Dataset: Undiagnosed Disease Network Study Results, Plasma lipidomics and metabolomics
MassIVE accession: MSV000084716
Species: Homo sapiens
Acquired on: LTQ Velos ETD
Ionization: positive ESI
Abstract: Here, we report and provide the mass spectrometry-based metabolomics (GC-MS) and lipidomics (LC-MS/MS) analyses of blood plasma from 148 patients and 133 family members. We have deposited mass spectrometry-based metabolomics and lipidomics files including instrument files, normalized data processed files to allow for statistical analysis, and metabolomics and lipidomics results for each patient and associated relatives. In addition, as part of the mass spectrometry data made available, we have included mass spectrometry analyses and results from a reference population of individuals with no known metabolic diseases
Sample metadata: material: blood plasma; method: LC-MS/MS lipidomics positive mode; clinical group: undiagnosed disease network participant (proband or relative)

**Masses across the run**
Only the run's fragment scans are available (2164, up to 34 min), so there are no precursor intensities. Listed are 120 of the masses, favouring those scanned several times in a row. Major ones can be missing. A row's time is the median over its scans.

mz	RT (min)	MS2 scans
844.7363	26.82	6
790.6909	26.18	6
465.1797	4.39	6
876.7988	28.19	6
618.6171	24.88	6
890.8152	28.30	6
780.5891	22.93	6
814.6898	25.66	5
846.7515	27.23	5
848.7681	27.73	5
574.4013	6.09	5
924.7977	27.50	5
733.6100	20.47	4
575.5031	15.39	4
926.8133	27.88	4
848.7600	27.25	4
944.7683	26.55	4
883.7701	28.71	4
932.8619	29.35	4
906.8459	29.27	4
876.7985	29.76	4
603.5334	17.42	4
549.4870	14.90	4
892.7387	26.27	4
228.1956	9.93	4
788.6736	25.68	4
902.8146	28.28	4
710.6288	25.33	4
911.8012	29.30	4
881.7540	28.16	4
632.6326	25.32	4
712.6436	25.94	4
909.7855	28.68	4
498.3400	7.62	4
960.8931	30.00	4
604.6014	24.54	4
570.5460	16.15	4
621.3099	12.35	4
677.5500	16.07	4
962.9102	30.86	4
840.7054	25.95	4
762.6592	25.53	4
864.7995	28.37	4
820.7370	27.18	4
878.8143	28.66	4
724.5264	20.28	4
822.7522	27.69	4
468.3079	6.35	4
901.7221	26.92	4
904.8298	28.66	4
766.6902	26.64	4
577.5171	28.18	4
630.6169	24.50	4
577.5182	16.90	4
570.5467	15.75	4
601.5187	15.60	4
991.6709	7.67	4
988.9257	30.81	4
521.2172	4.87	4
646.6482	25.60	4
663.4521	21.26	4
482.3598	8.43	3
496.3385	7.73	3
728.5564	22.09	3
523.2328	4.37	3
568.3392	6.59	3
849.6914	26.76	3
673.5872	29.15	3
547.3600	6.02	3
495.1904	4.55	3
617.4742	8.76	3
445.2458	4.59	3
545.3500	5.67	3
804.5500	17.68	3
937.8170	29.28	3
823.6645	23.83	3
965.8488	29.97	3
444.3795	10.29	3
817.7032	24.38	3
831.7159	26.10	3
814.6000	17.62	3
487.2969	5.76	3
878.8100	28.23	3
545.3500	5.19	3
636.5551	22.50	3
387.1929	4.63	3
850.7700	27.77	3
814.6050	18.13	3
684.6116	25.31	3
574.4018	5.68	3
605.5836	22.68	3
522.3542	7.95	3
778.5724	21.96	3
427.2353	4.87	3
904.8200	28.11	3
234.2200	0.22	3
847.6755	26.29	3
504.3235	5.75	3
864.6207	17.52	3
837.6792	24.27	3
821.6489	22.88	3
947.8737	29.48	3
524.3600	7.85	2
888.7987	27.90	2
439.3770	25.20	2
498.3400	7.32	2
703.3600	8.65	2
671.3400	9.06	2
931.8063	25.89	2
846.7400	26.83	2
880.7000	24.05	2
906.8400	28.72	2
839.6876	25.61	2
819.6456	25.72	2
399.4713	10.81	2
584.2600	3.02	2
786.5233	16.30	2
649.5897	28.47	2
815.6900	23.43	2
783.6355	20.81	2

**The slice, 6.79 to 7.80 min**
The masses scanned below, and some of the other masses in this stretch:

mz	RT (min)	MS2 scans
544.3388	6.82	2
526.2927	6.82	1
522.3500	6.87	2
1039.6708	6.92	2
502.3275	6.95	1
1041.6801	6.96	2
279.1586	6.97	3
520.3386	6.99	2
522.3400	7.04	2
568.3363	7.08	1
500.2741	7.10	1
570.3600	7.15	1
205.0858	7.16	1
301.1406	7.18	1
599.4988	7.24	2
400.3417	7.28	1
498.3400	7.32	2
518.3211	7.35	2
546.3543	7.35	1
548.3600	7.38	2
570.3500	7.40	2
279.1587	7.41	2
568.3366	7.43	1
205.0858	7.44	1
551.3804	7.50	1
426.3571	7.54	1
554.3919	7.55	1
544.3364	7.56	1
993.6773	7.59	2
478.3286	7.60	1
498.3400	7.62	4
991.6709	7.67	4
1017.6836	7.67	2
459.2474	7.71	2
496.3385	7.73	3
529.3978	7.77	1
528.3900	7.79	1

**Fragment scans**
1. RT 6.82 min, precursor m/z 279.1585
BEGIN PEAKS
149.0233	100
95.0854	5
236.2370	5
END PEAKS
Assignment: [M+H]+ of C16H22O4; a weak lead is Dibutyl phthalate, CCCCOC(=O)c1ccccc1C(=O)OCCCC or something close to it. Class: Benzene and substituted derivatives.
Peaks: 95.0854 = C7H11+ (loss of C9H12O4); 149.0233 = C8H5O3+ (loss of C8H18O)

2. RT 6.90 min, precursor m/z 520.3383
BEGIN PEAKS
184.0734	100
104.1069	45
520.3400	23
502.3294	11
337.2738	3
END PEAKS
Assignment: lysophosphatidylcholine; LPC 18:2; C26H50NO7P; [M+H]+. Double-bond position and branching are not determined.
Peaks: 104.1069 = C5H14NO+; 184.0734 = C5H15NO4P+; 502.3294 = C26H49NO6P+ (loss of H2O); 520.3400 = C26H51NO7P+ (precursor)

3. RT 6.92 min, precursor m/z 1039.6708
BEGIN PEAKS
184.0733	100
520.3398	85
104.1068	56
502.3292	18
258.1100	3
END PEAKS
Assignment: Appears at about the same time as scan 2, and the two masses fit one molecule, C26H50NO7P, as [M+H]+ there and [2M+H]+ here. The ion is then C52H101N2O14P2+.
Peaks: 104.1068 = C5H14NO+; 184.0733 = C5H15NO4P+

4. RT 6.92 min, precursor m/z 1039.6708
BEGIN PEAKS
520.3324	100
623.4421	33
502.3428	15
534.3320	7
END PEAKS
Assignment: Appears at about the same time as scan 2, and together they fit one molecule, C26H50NO7P, as [M+H]+ there and [2M+H]+ here. That would make the ion C52H101N2O14P2+.

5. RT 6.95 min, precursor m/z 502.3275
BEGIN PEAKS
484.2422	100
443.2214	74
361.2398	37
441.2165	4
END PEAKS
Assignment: Ion formula probably C26H49NO6P+. This scan alone may not settle the call.

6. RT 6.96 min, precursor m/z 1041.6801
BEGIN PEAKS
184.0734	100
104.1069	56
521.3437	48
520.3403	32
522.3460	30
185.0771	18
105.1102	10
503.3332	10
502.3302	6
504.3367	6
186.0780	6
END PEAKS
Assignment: Ion formula probably C52H101N2O14P2+. What was isolated is the M+2 isotope of that ion.

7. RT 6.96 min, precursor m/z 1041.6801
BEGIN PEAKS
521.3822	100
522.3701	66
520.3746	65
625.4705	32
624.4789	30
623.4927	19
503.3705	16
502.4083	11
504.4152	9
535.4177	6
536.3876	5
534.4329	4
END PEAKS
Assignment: Ion formula probably C52H101N2O14P2+. What was isolated is the M+2 isotope of that ion.

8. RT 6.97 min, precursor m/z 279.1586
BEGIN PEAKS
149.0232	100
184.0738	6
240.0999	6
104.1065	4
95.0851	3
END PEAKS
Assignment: Ion C16H23O4+, likely [M+H]+ of C16H22O4; structure open. Class: Benzene and substituted derivatives. This scan alone may not settle the call.
Peaks: 149.0232 = C8H5O3+ (loss of C8H18O)

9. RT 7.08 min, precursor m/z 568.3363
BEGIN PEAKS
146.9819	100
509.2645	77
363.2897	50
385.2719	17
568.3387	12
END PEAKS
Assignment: Likely the lipid LPC 20:3 (C28H52NO7P, [M+Na]+).
Peaks: 146.9819 = C2H5NaO4P+; 363.2897 = C23H39O3+; 509.2645 = C25H43NaO7P+ (loss of C3H9N); 568.3387 = C28H52NNaO7P+ (precursor)

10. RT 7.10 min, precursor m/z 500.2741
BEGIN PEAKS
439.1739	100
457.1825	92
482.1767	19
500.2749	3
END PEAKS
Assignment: The ion is C23H44NNaO7P+. This scan alone may not settle the call. Some main peaks are unassigned, so the spectrum may be mixed.

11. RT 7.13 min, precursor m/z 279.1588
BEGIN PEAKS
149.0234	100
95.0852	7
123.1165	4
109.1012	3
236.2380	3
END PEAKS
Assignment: [M+H]+ of C16H22O4; a weak lead is Dibutyl phthalate, CCCCOC(=O)c1ccccc1C(=O)OCCCC or something close to it. Class: Benzene and substituted derivatives.
Peaks: 95.0852 = C7H11+ (loss of C9H12O4); 149.0234 = C8H5O3+ (loss of C8H18O)

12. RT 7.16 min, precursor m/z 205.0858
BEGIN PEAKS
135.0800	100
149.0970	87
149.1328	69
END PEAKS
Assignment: Ion formula probably C12H13O3+.

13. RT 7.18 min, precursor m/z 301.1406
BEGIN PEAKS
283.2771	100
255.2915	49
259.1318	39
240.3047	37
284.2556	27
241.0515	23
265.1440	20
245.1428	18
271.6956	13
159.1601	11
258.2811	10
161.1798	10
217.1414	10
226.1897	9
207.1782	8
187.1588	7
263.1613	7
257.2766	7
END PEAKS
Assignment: Ion formula probably C16H22NaO4+. Some main peaks are unassigned, so the spectrum may be mixed.

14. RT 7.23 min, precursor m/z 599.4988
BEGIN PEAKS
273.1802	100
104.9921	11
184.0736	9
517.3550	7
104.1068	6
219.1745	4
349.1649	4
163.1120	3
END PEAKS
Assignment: Formula candidates: C34H67N2O6+, score 0.54. Assuming C34H67N2O6+: assigned product ions: 273.1802 C13H25N2O4+, 219.1745 C15H23O+, 104.1068 C5H14NO+.

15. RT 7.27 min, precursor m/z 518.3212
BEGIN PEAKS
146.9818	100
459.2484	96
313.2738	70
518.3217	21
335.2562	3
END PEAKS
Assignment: Tentatively the lipid LPC 16:0 (C24H50NO7P, [M+Na]+).
Peaks: 146.9818 = C2H5NaO4P+; 313.2738 = C19H37O3+; 459.2484 = C21H41NaO7P+ (loss of C3H9N); 518.3217 = C24H50NNaO7P+ (precursor)

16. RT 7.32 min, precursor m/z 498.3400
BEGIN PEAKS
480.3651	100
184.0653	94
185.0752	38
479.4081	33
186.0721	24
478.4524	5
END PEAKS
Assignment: Ion formula probably C27H48NO7+. This scan alone may not settle the call. Some main peaks are unassigned, so the spectrum may be mixed.

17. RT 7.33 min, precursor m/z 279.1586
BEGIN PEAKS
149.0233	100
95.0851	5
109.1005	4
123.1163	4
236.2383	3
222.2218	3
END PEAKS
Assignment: [M+H]+ of C16H22O4; a weak lead is Dibutyl phthalate, CCCCOC(=O)c1ccccc1C(=O)OCCCC or something close to it. Class: Benzene and substituted derivatives.
Peaks: 95.0851 = C7H11+ (loss of C9H12O4); 109.1005 = C8H13+ (loss of C8H10O4); 123.1163 = C9H15+ (loss of C7H8O4); 149.0233 = C8H5O3+ (loss of C8H18O)

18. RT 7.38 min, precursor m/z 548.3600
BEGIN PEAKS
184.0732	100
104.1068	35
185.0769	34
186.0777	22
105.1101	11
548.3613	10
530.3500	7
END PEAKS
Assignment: Tentatively the lipid LPC 20:3 (C28H52NO7P, [M+H]+). What was isolated is the M+2 isotope of that ion.

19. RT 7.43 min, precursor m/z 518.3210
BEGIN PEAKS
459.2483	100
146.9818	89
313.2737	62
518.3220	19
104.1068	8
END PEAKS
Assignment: Tentatively the lipid LPC 16:0 (C24H50NO7P, [M+Na]+).
Peaks: 104.1068 = C5H14NO+; 146.9818 = C2H5NaO4P+; 313.2737 = C19H37O3+; 459.2483 = C21H41NaO7P+ (loss of C3H9N); 518.3220 = C24H50NNaO7P+ (precursor)

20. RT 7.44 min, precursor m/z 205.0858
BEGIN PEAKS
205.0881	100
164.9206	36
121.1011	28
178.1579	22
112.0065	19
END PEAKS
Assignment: Ion formula probably C12H13O3+. This scan alone may not settle the call.

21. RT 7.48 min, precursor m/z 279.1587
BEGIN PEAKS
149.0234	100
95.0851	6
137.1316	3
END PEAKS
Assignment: [M+H]+ of C16H22O4; a weak lead is Dibutyl phthalate, CCCCOC(=O)c1ccccc1C(=O)OCCCC or something close to it. Class: Benzene and substituted derivatives.
Peaks: 95.0851 = C7H11+ (loss of C9H12O4); 149.0234 = C8H5O3+ (loss of C8H18O)

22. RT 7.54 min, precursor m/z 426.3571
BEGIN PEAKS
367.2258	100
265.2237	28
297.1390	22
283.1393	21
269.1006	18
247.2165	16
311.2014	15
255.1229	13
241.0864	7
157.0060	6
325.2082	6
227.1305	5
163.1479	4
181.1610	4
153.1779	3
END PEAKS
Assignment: Ion formula probably C25H48NO4+. This scan alone may not settle the call. Some main peaks are unassigned, so the spectrum may be mixed.

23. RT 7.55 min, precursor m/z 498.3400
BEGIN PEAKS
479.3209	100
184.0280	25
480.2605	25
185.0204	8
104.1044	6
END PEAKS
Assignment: Ion formula probably C27H48NO7+. This scan alone may not settle the call.

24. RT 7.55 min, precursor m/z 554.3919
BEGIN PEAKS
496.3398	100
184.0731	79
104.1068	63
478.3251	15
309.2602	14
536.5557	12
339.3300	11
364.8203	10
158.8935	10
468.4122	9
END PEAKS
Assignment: Ion formula probably C26H57N3O7P+.
Peaks: 104.1068 = C5H14NO+; 184.0731 = C5H15NO4P+; 496.3398 = C24H51NO7P+ (loss of C2H6N2)

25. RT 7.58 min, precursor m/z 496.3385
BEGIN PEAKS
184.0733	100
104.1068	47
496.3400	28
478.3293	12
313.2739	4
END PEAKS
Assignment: [M+H]+ of LPC 16:0, C24H50NO7P (rule-based lipid annotation).
Peaks: 104.1068 = C5H14NO+; 184.0733 = C5H15NO4P+; 478.3293 = C24H49NO6P+ (loss of H2O); 496.3400 = C24H51NO7P+ (precursor)

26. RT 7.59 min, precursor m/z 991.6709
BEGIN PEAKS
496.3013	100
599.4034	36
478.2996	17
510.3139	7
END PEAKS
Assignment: Appears at about the same time as scan 25, and the two masses fit one molecule, C24H50NO7P, as [M+H]+ there and [2M+H]+ here. So this ion is probably C48H101N2O14P2+.
Peaks: 599.4034 = C28H60N2O9P+

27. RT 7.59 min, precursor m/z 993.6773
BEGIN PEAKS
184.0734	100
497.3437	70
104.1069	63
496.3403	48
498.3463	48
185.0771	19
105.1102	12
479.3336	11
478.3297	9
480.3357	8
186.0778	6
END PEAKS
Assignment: Ion formula probably C48H101N2O14P2+. What was isolated is the M+2 isotope of that ion.

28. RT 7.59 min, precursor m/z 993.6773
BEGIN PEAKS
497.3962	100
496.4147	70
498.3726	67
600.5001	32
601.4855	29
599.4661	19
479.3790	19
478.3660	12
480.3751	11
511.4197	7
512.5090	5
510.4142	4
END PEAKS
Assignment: Ion formula probably C48H101N2O14P2+. What was isolated is the M+2 isotope of that ion.

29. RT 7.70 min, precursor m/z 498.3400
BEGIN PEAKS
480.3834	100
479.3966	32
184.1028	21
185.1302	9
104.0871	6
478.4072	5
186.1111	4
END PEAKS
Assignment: Ion formula probably C27H48NO7+. This scan alone may not settle the call. Some main peaks are unassigned, so the spectrum may be mixed.

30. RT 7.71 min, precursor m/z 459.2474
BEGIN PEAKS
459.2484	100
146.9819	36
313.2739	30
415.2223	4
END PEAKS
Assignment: [M+Na]+ of C21H41O7P; a weak lead is C=COP(=O)(O)OCC(O)COC(=O)CCCCCCCCCCCCCCC or something close to it. Class: Glycerophospholipids.
Peaks: 146.9819 = C2H5NaO4P+; 313.2739 = C19H37O3+ (loss of C2H4NaO4P); 459.2484 = C21H41NaO7P+ (precursor)
Structure candidates for C21H41O7P [M+Na]+, most likely first: C=COP(=O)(O)OCC(O)COC(=O)CCCCCCCCCCCCCCC: 25%; CCCCCCCCCCCCCCCC(=O)OCC(O)COP1(=O)OCCO1 (in silico): 10%; other: 65%

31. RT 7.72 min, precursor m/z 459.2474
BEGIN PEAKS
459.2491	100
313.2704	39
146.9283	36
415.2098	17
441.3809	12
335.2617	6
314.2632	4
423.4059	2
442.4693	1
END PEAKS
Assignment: Ion formula probably C21H41NaO7P+. This scan alone may not settle the call.

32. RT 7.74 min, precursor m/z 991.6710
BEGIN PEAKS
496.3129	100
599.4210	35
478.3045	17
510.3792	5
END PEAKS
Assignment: Elutes with scan 25, and together they fit one molecule, C24H50NO7P, as [M+H]+ there and [2M+H]+ here. The ion is then C48H101N2O14P2+.
Peaks: 478.3045 = C20H50NO7P2+; 510.3792 = C29H52NO6+; 599.4210 = C30H65O7P2+

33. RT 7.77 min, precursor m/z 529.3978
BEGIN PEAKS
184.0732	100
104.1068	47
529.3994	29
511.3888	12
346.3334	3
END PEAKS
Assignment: Formula candidates: C32H53N2O4+, score 0.62; C25H58N2O7P+, score 0.34. If right, neutral C32H52N2O4, [M+H]+. Assuming C32H53N2O4+: peaks explained: 511.3888 C32H51N2O3+, 104.1068 C5H14NO+. Precursor loses H2O to 511.3888.

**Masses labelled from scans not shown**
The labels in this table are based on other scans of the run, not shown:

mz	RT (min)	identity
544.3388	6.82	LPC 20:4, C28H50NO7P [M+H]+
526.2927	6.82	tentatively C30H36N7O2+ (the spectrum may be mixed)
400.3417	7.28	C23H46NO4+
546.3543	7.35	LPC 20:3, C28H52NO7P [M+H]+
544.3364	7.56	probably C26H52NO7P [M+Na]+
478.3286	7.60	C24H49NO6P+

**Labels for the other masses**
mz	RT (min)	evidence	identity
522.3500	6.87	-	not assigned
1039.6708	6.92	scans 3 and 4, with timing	probably [2M+H]+ of the molecule that gives 520.3386 (LPC 18:2)
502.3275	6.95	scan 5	tentatively C26H49NO6P+
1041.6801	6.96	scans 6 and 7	perhaps an isotope peak of C52H101N2O14P2+
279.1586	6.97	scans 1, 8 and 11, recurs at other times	tentatively Dibutyl phthalate or an isomer, C16H22O4 [M+H]+, usually a lab contaminant (perhaps background, or a peak's tail)
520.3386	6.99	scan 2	LPC 18:2, C26H50NO7P [M+H]+
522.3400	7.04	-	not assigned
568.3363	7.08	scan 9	likely LPC 20:3, C28H52NO7P [M+Na]+
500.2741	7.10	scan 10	probably C23H44NNaO7P+ (the spectrum may be mixed)
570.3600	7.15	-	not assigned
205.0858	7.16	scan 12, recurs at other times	tentatively C12H13O3+ (perhaps background, or a peak's tail)
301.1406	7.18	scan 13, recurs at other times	tentatively C16H22NaO4+ (the spectrum may be mixed) (perhaps background, or a peak's tail)
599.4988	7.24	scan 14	not assigned
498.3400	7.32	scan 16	tentatively C27H48NO7+ (the spectrum may be mixed)
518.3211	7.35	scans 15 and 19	tentatively LPC 16:0, C24H50NO7P [M+Na]+
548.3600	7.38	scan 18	perhaps an isotope peak of C28H53NO7P+
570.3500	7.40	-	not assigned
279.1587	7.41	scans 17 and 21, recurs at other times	tentatively Dibutyl phthalate or an isomer, C16H22O4 [M+H]+, usually a lab contaminant (perhaps background, or a peak's tail)
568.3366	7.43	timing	probably [M+Na]+ of the molecule that gives 546.3543 (LPC 20:3)
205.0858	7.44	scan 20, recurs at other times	tentatively C12H13O3+ (perhaps background, or a peak's tail)
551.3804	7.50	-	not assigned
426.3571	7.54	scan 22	tentatively C25H48NO4+ (the spectrum may be mixed)
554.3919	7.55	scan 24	tentatively C26H57N3O7P+
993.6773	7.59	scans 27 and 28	perhaps an isotope peak of C48H101N2O14P2+
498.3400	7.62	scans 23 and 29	tentatively C27H48NO7+
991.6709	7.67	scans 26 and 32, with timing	probably [2M+H]+ of the molecule that gives 496.3385 (LPC 16:0)
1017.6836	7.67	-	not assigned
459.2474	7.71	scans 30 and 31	tentatively C=COP(=O)(O)OCC(O)COC(=O)CCCCCCCCCCCCCCC or an isomer, C21H41O7P [M+Na]+
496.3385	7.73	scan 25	LPC 16:0, C24H50NO7P [M+H]+
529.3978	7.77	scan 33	not assigned
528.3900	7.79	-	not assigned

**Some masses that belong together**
- At 6.99 min, 2 masses probably come from one molecule, LPC 18:2 (C26H50NO7P): 520.3386 [M+H]+ and 1039.6708 [2M+H]+.
- At 7.35 min, 2 masses probably come from one molecule, LPC 20:3 (C28H52NO7P): 546.3543 [M+H]+ and 568.3366 [M+Na]+.
- At 7.73 min, 2 masses probably come from one molecule, LPC 16:0 (C24H50NO7P): 496.3385 [M+H]+ and 991.6709 [2M+H]+.